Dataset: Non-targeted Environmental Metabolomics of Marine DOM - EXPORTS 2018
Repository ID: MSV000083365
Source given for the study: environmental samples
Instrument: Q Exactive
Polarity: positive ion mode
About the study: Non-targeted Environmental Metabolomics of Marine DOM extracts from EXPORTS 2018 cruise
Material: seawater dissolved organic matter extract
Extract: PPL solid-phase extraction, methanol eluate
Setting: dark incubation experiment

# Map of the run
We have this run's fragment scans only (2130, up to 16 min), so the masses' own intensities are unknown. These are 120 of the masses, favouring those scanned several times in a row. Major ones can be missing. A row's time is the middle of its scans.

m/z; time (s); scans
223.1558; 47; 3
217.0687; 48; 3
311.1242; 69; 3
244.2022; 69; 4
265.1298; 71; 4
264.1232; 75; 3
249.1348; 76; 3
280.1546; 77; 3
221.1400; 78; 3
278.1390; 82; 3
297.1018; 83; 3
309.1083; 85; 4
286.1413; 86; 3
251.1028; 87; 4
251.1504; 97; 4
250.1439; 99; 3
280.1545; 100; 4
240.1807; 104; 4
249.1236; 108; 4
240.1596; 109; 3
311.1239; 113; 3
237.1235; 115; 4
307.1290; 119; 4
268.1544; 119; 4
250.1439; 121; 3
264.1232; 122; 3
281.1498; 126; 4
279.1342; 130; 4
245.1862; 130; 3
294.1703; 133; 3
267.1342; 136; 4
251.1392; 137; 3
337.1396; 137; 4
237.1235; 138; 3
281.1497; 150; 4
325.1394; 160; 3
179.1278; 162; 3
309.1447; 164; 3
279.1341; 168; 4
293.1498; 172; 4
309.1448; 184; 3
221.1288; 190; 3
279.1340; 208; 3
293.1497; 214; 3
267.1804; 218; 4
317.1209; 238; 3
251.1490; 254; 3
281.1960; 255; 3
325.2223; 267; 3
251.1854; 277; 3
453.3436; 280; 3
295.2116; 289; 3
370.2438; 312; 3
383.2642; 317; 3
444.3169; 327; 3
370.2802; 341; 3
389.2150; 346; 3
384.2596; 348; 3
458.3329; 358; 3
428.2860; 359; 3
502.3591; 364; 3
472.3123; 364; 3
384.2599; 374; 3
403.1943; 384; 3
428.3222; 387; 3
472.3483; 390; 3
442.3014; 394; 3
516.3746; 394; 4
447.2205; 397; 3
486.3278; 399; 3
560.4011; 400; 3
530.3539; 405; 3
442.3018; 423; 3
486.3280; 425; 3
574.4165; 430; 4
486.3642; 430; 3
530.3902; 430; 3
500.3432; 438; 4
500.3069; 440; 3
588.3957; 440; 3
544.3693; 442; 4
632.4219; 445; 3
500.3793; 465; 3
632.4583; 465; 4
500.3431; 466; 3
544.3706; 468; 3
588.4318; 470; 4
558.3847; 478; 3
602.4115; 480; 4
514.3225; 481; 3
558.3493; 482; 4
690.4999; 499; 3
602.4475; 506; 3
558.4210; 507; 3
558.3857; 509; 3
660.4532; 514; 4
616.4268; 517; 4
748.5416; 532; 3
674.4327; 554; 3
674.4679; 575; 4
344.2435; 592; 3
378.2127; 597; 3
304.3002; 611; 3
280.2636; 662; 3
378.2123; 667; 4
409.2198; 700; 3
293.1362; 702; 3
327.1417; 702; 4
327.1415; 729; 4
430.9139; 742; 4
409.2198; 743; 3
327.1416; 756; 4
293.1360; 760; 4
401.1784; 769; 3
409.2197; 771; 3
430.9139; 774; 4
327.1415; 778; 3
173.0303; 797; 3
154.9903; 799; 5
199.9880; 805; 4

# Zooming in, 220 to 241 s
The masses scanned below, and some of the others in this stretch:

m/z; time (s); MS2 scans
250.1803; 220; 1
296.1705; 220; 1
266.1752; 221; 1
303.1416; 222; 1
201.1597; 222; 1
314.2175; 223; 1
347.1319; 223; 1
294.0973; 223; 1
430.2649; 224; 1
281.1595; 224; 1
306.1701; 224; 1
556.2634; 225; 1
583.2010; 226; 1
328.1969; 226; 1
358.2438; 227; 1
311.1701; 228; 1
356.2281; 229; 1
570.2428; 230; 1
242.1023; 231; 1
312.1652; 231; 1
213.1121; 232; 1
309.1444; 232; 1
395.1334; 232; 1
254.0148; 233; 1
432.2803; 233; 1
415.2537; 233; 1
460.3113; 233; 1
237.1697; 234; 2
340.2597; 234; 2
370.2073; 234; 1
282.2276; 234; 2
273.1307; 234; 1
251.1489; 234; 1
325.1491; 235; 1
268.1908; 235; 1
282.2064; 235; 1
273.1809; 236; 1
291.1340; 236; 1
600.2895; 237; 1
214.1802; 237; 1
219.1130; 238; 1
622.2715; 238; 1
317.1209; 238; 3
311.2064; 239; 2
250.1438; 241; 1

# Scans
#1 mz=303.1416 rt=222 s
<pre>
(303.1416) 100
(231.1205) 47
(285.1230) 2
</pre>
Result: Likely formula C12H24O7 ([M+Na]+, ion C12H24NaO7+). This ion alone may not settle the call. (p = 0.87).
Fragment ions: 231.1205: C9H20NaO5+; 303.1416: precursor

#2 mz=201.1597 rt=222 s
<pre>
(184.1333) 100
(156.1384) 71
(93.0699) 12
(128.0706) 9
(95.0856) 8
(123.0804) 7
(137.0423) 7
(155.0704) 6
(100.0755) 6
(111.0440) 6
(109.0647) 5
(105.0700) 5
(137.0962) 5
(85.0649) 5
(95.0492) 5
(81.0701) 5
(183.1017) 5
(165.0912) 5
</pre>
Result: Likely formula C10H20N2O2 ([M+H]+, ion C10H21N2O2+). (p = 0.83).
Fragment ions: 81.0701: C6H9+; 85.0649: C5H9O+; 93.0699: C7H9+; 95.0492: C6H7O+; 95.0856: C7H11+; 100.0755: C5H10NO+; 105.0700: C8H9+; 109.0647: C7H9O+; 123.0804: C8H11O+; 128.0706: C6H10NO2+; 137.0962: C9H13O+; 156.1384: C9H18NO+; 184.1333: C10H18NO2+

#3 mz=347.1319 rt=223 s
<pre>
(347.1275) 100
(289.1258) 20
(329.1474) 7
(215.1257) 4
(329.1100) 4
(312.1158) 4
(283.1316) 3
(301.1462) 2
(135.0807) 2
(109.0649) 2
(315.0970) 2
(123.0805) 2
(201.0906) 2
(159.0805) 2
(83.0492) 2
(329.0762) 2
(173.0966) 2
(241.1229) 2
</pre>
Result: Reads as metal adduct ion. (p = 0.51)

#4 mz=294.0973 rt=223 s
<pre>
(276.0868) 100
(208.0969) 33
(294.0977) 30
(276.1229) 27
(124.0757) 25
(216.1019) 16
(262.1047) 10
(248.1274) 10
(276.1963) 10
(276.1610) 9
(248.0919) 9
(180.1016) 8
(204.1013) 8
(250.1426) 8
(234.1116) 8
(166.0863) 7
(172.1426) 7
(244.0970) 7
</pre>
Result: Likely formula C14H15NO6 ([M+H]+, ion C14H16NO6+). (p = 0.71).
Fragment ions: 124.0757: C7H10NO+; 166.0863: C9H12NO2+; 180.1016: C10H14NO2+; 204.1013: C12H14NO2+; 208.0969: C11H14NO3+; 216.1019: C13H14NO2+; 248.0919: C13H14NO4+; 276.0868: C14H14NO5+; 294.0977: precursor

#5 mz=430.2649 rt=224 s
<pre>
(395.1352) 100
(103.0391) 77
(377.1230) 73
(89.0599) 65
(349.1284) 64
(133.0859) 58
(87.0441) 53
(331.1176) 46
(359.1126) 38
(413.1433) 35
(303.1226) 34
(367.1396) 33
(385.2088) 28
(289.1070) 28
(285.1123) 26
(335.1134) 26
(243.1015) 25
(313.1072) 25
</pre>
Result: Likely formula C18H36O10 ([M+NH4]+, ion C18H40NO10+). Some main peaks are unassigned, so the spectrum may be mixed.

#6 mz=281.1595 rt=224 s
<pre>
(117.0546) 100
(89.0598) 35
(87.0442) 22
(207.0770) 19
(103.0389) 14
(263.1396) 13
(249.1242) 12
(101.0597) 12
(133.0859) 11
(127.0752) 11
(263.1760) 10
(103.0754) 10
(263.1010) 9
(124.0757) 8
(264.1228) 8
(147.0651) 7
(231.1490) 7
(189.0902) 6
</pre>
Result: Elutes with scan 1, and the two masses fit one molecule, C12H24O7, as [M+Na]+ there and [M+H]+ here. Going by this scan only: Low-mass fragments fit 147.0651 C6H11O4+, 133.0859 C6H13O3+, 124.0757 C7H10NO+, 117.0546 C5H9O3+, 103.0754 C5H11O2+, 103.0389 C4H7O3+, 101.0597 C5H9O2+, 89.0598 C4H9O2+, 87.0442 C4H7O2+. Possible markers: 89.0598 (polyethylene glycol unit). Tentative formulas, best first: C12H25O7+ 0.39. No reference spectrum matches.

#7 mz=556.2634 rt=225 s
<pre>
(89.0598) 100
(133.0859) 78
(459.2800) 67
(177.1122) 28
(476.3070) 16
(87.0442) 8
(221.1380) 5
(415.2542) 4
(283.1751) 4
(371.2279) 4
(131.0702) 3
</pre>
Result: [M+NH4]+ of C20H42O14S; best candidate, uncertain: O=S(=O)(O)OCCOCCOCCOCCOCCOCCOCCOCCOCCOCCO. (p = 0.65). Class: Organic sulfuric acids and derivatives.
Chance of each structure for C20H42O14S [M+NH4]+: O=S(=O)(O)OCCOCCOCCOCCOCCOCCOCCOCCOCCOCCO, p=0.65; none of these, p=0.35
Fragment ions: 87.0442: C4H7O2+; 89.0598: C4H9O2+; 133.0859: C6H13O3+; 177.1122: C8H17O4+; 221.1380: C10H21O5+; 459.2800: C20H43O11+

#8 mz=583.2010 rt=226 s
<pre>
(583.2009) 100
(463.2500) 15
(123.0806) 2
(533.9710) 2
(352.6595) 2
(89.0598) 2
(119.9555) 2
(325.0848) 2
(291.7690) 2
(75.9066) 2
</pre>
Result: Elutes with scan 7, and together they fit one molecule, C20H42O14S, as [M+NH4]+ there and [M+2Na-H]+ here. From this scan alone: Low-mass fragments fit 123.0806 C8H11O+, 89.0598 C4H9O2+. Possible markers: 89.0598 (polyethylene glycol unit). No formula scored well. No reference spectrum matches.

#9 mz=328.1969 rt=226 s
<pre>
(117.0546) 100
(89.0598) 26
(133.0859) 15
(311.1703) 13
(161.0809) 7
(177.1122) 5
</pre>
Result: [M+NH4]+ of C13H26O8, probably COC(=O)COCCOCCOCCOCCOCCO. (p = 0.73). Class: Carboxylic acids and derivatives.
Chance of each structure for C13H26O8 [M+NH4]+: COC(=O)COCCOCCOCCOCCOCCO, p=0.73; none of these, p=0.27
Fragment ions: 89.0598: C4H9O2+ (*CCOCCO); 117.0546: C5H9O3+; 133.0859: C6H13O3+ (*CCOCCOCCO); 161.0809: C7H13O4+; 177.1122: C8H17O4+ (*CCOCCOCCOCCO); 311.1703: C13H27O8+

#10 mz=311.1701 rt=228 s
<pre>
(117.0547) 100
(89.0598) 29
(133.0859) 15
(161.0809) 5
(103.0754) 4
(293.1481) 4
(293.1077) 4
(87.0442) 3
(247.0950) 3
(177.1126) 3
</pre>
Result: Comes out with scan 9, and the two masses fit one molecule, C13H26O8, as [M+NH4]+ there and [M+H]+ here. Tentatively COC(=O)COCCOCCOCCOCCOCCO or a related isomer (C13H26O8, [M+H]+). (p = 0.51).
Chance of each structure for C13H26O8 [M+H]+: COC(=O)COCCOCCOCCOCCOCCO, p=0.11; none of these, p=0.89
Fragment ions: 89.0598: C4H9O2+; 103.0754: C5H11O2+; 117.0547: C5H9O3+; 133.0859: C6H13O3+; 161.0809: C7H13O4+

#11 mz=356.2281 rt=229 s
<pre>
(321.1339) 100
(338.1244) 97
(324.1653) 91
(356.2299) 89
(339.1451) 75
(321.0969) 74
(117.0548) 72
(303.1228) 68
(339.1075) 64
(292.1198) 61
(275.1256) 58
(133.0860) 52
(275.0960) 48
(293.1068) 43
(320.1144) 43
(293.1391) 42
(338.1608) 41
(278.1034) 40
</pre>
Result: Likely formula C15H30O8 ([M+NH4]+, ion C15H34NO8+). Some main peaks are unassigned, so the spectrum may be mixed.

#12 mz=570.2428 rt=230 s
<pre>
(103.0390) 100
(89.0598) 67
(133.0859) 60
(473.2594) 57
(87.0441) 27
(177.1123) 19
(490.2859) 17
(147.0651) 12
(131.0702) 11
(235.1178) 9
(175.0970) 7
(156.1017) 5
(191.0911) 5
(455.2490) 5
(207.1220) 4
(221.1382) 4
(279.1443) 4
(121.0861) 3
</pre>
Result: Losses from the precursor: SO3 to 490.2859. Low-mass fragments fit 156.1017 C8H14NO2+, 147.0651 C6H11O4+, 133.0859 C6H13O3+, 131.0702 C6H11O3+, 103.0390 C4H7O3+, 89.0598 C4H9O2+, 87.0441 C4H7O2+. Possible markers: 133.0859 (polyethylene glycol unit), 89.0598 (polyethylene glycol unit). Tentative formulas, best first: C20H44NO15S+ 0.12. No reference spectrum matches.

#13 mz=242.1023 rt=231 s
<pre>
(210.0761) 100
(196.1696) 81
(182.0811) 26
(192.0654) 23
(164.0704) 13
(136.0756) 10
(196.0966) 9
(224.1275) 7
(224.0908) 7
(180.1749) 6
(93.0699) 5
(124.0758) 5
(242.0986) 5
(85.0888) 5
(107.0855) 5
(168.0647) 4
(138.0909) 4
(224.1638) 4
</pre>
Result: Likely formula C11H15NO5 ([M+H]+, ion C11H16NO5+). (p = 0.85).
Fragment ions: 93.0699: C7H9+; 107.0855: C8H11+; 124.0758: C7H10NO+; 136.0756: C8H10NO+; 164.0704: C9H10NO2+; 168.0647: C8H10NO3+; 182.0811: C9H12NO3+; 192.0654: C10H10NO3+; 196.0966: C10H14NO3+; 210.0761: C10H12NO4+

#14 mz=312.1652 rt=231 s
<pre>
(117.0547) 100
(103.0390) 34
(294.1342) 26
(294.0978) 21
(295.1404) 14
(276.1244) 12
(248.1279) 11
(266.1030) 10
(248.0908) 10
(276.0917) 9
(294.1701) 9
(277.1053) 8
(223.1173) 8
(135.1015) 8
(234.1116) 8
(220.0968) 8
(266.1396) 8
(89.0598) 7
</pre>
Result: Tentative composition C12H26NO8+. (p = 0.57).
Fragment ions: 89.0598: C4H9O2+; 103.0390: C4H7O3+; 117.0547: C5H9O3+; 135.1015: C6H15O3+; 223.1173: C9H19O6+

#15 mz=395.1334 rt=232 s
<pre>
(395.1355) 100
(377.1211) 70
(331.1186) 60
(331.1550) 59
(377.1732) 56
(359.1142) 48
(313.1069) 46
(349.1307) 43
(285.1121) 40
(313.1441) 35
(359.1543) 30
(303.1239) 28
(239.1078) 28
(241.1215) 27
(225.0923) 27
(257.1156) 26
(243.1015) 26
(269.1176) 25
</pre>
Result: Likely formula C19H22O9 ([M+H]+, ion C19H23O9+). (p = 0.87).
Fragment ions: 241.1215: C16H17O2+; 243.1015: C15H15O3+; 269.1176: C17H17O3+; 285.1121: C17H17O4+; 313.1069: C18H17O5+; 331.1186: C18H19O6+; 395.1355: precursor

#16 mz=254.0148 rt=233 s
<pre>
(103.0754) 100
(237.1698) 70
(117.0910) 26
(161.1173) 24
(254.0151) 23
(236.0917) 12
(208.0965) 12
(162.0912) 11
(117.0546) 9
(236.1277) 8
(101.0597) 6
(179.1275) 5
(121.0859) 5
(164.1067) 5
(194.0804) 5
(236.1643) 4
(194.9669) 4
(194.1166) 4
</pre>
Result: No formula scored well. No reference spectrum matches.

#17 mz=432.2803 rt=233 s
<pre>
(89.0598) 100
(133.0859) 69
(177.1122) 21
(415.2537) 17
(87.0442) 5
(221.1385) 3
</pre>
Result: [M+NH4]+ of C18H38O10, probably Nonaethylene glycol, OCCOCCOCCOCCOCCOCCOCCOCCOCCO. (p = 0.88). Class: Organooxygen compounds.
Chance of each structure for C18H38O10 [M+NH4]+: Nonaethylene glycol, OCCOCCOCCOCCOCCOCCOCCOCCOCCO, p=0.88; none of these, p=0.12
Fragment ions: 87.0442: C4H7O2+; 89.0598: C4H9O2+ (*CCOCCO); 133.0859: C6H13O3+ (*CCOCCOCCO); 177.1122: C8H17O4+ (*CCOCCOCCOCCO); 415.2537: C18H39O10+

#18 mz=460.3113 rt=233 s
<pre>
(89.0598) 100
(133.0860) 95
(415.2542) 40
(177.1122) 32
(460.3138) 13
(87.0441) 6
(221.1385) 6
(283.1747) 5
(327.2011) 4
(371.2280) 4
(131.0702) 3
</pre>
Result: [M+NH4]+ of C20H42O10; best candidate, uncertain: PEG-10EO, CCOCCOCCOCCOCCOCCOCCOCCOCCOCCO. (p = 0.54). Class: Organooxygen compounds.
Chance of each structure for C20H42O10 [M+NH4]+: PEG-10EO, CCOCCOCCOCCOCCOCCOCCOCCOCCOCCO, p=0.54; none of these, p=0.46
Fragment ions: 87.0441: C4H7O2+; 89.0598: C4H9O2+; 133.0860: C6H13O3+; 177.1122: C8H17O4+; 221.1385: C10H21O5+; 283.1747: C12H27O7+; 327.2011: C14H31O8+; 415.2542: C18H39O10+; 460.3138: precursor

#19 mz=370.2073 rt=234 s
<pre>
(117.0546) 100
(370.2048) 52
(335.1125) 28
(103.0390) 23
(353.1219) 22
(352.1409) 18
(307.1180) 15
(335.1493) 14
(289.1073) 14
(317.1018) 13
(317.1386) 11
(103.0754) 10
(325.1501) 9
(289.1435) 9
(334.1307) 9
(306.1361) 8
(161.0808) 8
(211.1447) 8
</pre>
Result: Low-mass fragments fit 161.0808 C7H13O4+, 117.0546 C5H9O3+, 103.0754 C5H11O2+, 103.0390 C4H7O3+. No formula scored well. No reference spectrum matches.

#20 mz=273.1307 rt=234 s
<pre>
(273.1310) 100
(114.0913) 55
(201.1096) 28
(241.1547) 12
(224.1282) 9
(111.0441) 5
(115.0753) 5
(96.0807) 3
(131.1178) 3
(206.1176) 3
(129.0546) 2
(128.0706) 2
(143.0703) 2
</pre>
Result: Ion formula C11H22NaO6+; adduct and structure open. This ion alone may not settle the call.

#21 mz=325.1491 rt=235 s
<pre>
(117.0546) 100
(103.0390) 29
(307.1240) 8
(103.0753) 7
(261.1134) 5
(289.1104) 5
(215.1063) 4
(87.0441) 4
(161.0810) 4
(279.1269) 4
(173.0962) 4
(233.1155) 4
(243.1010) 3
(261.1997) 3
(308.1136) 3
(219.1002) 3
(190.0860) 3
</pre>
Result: Tentatively COC(=O)COCCOCCOCCOCCOCC(=O)O or a related isomer (C13H24O9, [M+H]+). (p = 0.51).
Chance of each structure for C13H24O9 [M+H]+: COC(=O)COCCOCCOCCOCCOCC(=O)O, p=0.27; none of these, p=0.73
Fragment ions: 87.0441: C4H7O2+; 103.0390: C4H7O3+; 103.0753: C5H11O2+; 117.0546: C5H9O3+

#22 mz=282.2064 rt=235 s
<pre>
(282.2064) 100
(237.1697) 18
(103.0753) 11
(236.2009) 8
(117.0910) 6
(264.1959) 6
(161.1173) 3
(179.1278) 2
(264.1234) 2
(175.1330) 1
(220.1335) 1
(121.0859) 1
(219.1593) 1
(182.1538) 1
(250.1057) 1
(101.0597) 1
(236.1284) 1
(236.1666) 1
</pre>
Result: Tentative composition C16H28NO3+. A better scan would help confirm this. (p = 0.74).
Fragment ions: 101.0597: C5H9O2+; 103.0753: C5H11O2+; 117.0910: C6H13O2+; 121.0859: C5H13O3+; 161.1173: C8H17O3+; 175.1330: C9H19O3+; 182.1538: C11H20NO+; 220.1335: C13H18NO2+; 236.2009: C15H26NO+; 264.1959: C16H26NO2+; 282.2064: precursor

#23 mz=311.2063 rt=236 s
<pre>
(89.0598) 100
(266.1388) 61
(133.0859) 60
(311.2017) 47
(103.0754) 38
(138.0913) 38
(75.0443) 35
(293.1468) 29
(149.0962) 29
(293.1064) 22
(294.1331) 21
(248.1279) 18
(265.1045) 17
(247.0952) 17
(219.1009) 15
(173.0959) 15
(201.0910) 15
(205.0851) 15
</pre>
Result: Low-mass fragments fit 138.0913 C8H12NO+, 133.0859 C6H13O3+, 103.0754 C5H11O2+, 89.0598 C4H9O2+, 75.0443 C3H7O2+. Possible markers: 133.0859 (polyethylene glycol unit), 89.0598 (polyethylene glycol unit). No formula scored well. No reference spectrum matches.

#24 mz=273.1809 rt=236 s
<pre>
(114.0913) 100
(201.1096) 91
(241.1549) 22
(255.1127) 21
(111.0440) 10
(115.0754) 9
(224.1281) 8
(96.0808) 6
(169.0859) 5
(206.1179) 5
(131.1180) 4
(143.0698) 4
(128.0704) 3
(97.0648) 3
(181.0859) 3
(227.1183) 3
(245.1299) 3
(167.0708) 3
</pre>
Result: Tentatively 5-(6-acetamidohexanoylamino)pentanoic acid, CC(=O)NCCCCCC(=O)NCCCCC(=O)O or a related isomer (C13H24N2O4, [M+H]+). (p = 0.51).
Fragment ions: 96.0808: C6H10N+; 111.0440: C6H7O2+; 114.0913: C6H12NO+; 115.0754: C6H11O2+; 131.1180: C6H15N2O+; 169.0859: C9H13O3+; 206.1179: C12H16NO2+; 224.1281: C12H18NO3+; 241.1549: C12H21N2O3+

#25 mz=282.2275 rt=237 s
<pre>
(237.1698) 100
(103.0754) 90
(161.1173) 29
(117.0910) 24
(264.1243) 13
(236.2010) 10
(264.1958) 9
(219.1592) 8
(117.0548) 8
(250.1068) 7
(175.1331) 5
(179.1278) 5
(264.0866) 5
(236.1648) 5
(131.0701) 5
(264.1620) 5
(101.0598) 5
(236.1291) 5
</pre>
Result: Likely formula C13H28O5 ([M+NH4]+, ion C13H32NO5+). (p = 0.74).
Fragment ions: 101.0598: C5H9O2+; 103.0754: C5H11O2+; 117.0548: C5H9O3+; 117.0910: C6H13O2+; 131.0701: C6H11O3+; 179.1278: C8H19O4+; 219.1592: C11H23O4+; 237.1698: C11H25O5+

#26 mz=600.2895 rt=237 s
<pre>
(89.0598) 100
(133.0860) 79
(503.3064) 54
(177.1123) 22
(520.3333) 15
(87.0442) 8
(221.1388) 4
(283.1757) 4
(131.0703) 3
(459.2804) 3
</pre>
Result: [M+NH4]+ of C22H46O15S; best candidate, uncertain: O=S(=O)(O)OCCOCCOCCOCCOCCOCCOCCOCCOCCOCCOCCO. (p = 0.67).
Chance of each structure for C22H46O15S [M+NH4]+: O=S(=O)(O)OCCOCCOCCOCCOCCOCCOCCOCCOCCOCCOCCO, p=0.67; none of these, p=0.33
Fragment ions: 87.0442: C4H7O2+; 89.0598: C4H9O2+; 133.0860: C6H13O3+; 177.1123: C8H17O4+; 221.1388: C10H21O5+; 503.3064: C22H47O12+

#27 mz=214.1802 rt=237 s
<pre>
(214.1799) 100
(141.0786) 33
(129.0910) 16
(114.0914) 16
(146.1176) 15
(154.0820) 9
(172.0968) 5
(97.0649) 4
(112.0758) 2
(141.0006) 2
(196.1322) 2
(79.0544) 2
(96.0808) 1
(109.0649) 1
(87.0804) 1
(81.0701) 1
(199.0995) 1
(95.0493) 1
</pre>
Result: Likely formula C12H23NO2 ([M+H]+, ion C12H24NO2+). (p = 0.93). Class: Fatty Acyls.
Chance of each structure for C12H23NO2 [M+H]+: COC(=O)CCCCCNC1CCCC1 (in silico), p=0.19; none of these, p=0.81
Fragment ions: 79.0544: C6H7+; 96.0808: C6H10N+; 97.0649: C6H9O+; 109.0649: C7H9O+; 112.0758: C6H10NO+; 114.0914: C6H12NO+; 129.0910: C7H13O2+; 146.1176: C7H16NO2+; 214.1799: precursor

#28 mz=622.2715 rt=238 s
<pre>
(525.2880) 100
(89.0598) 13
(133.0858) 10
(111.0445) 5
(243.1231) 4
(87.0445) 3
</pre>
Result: Tentative composition C22H49NNaO15S+. This ion alone may not settle the call. (p = 0.79).
Fragment ions: 89.0598: C4H9O2+; 111.0445: C6H7O2+; 133.0858: C6H13O3+; 243.1231: C12H19O5+; 525.2880: C22H46NaO12+

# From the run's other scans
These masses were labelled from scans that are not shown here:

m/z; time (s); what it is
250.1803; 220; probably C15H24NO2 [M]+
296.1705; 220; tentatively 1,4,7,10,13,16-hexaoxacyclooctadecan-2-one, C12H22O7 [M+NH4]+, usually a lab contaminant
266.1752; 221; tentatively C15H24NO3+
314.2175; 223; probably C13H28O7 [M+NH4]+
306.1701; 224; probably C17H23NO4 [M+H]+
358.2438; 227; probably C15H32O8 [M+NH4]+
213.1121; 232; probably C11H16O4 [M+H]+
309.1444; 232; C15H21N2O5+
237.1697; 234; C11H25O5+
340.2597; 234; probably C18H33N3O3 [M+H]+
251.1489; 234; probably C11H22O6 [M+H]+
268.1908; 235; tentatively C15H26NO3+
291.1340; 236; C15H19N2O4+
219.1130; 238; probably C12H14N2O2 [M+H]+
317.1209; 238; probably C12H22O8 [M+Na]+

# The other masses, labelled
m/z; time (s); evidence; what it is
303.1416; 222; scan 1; probably C12H24O7 [M+Na]+
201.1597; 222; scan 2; probably C10H20N2O2 [M+H]+
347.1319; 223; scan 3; probably a metal adduct ion
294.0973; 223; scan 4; probably C14H15NO6 [M+H]+
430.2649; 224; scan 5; probably C18H36O10 [M+NH4]+ (the spectrum may be mixed)
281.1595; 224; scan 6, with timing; probably [M+H]+ of the molecule that gives 303.1416 (C12H24O7)
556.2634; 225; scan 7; tentatively O=S(=O)(O)OCCOCCOCCOCCOCCOCCOCCOCCOCCOCCO, C20H42O14S [M+NH4]+, usually a lab contaminant
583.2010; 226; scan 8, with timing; probably [M+2Na-H]+ of the molecule that gives 556.2634 (tentatively O=S(=O)(O)OCCOCCOCCOCCOCCOCCOCCOCCOCCOCCO), usually a lab contaminant
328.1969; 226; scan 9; likely COC(=O)COCCOCCOCCOCCOCCO, C13H26O8 [M+NH4]+, usually a lab contaminant
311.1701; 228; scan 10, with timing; probably [M+H]+ of the molecule that gives 328.1969 (likely COC(=O)COCCOCCOCCOCCOCCO), usually a lab contaminant
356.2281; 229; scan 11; probably C15H30O8 [M+NH4]+ (the spectrum may be mixed)
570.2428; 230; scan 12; not assigned
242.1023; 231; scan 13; probably C11H15NO5 [M+H]+
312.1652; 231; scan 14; tentatively C12H26NO8+
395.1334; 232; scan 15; probably C19H22O9 [M+H]+
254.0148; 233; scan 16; not assigned
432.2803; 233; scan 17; likely Nonaethylene glycol, C18H38O10 [M+NH4]+, usually a lab contaminant
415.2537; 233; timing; probably [M+H]+ of the molecule that gives 432.2803 (likely Nonaethylene glycol), usually a lab contaminant
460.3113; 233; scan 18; tentatively PEG-10EO, C20H42O10 [M+NH4]+, usually a lab contaminant
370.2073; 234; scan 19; not assigned
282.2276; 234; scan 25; probably C13H28O5 [M+NH4]+
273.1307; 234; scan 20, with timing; probably [M+Na]+ of the molecule that gives 251.1489 (C11H22O6)
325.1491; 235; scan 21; tentatively COC(=O)COCCOCCOCCOCCOCC(=O)O or an isomer, C13H24O9 [M+H]+, usually a lab contaminant
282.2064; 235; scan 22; tentatively C16H28NO3+
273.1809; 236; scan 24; tentatively 5-(6-acetamidohexanoylamino)pentanoic acid or an isomer, C13H24N2O4 [M+H]+
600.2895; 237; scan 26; tentatively O=S(=O)(O)OCCOCCOCCOCCOCCOCCOCCOCCOCCOCCOCCO, C22H46O15S [M+NH4]+, usually a lab contaminant
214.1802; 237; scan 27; probably C12H23NO2 [M+H]+
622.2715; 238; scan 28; tentatively C22H49NNaO15S+
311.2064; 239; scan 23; not assigned
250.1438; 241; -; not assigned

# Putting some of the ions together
- At 222 s, 2 masses probably come from one molecule, C12H24O7: 303.1416 [M+Na]+ and 281.1595 [M+H]+.
- At 225 s, 2 masses probably come from one molecule, tentatively O=S(=O)(O)OCCOCCOCCOCCOCCOCCOCCOCCOCCOCCO (C20H42O14S), usually a lab contaminant: 556.2634 [M+NH4]+ and 583.2010 [M+2Na-H]+.
- At 226 s, 2 masses probably come from one molecule, likely COC(=O)COCCOCCOCCOCCOCCO (C13H26O8), usually a lab contaminant: 328.1969 [M+NH4]+ and 311.1701 [M+H]+.
- At 233 s, 2 masses probably come from one molecule, likely Nonaethylene glycol (C18H38O10), usually a lab contaminant: 432.2803 [M+NH4]+ and 415.2537 [M+H]+.
- At 234 s, 2 masses probably come from one molecule, C11H22O6: 251.1489 [M+H]+ and 273.1307 [M+Na]+.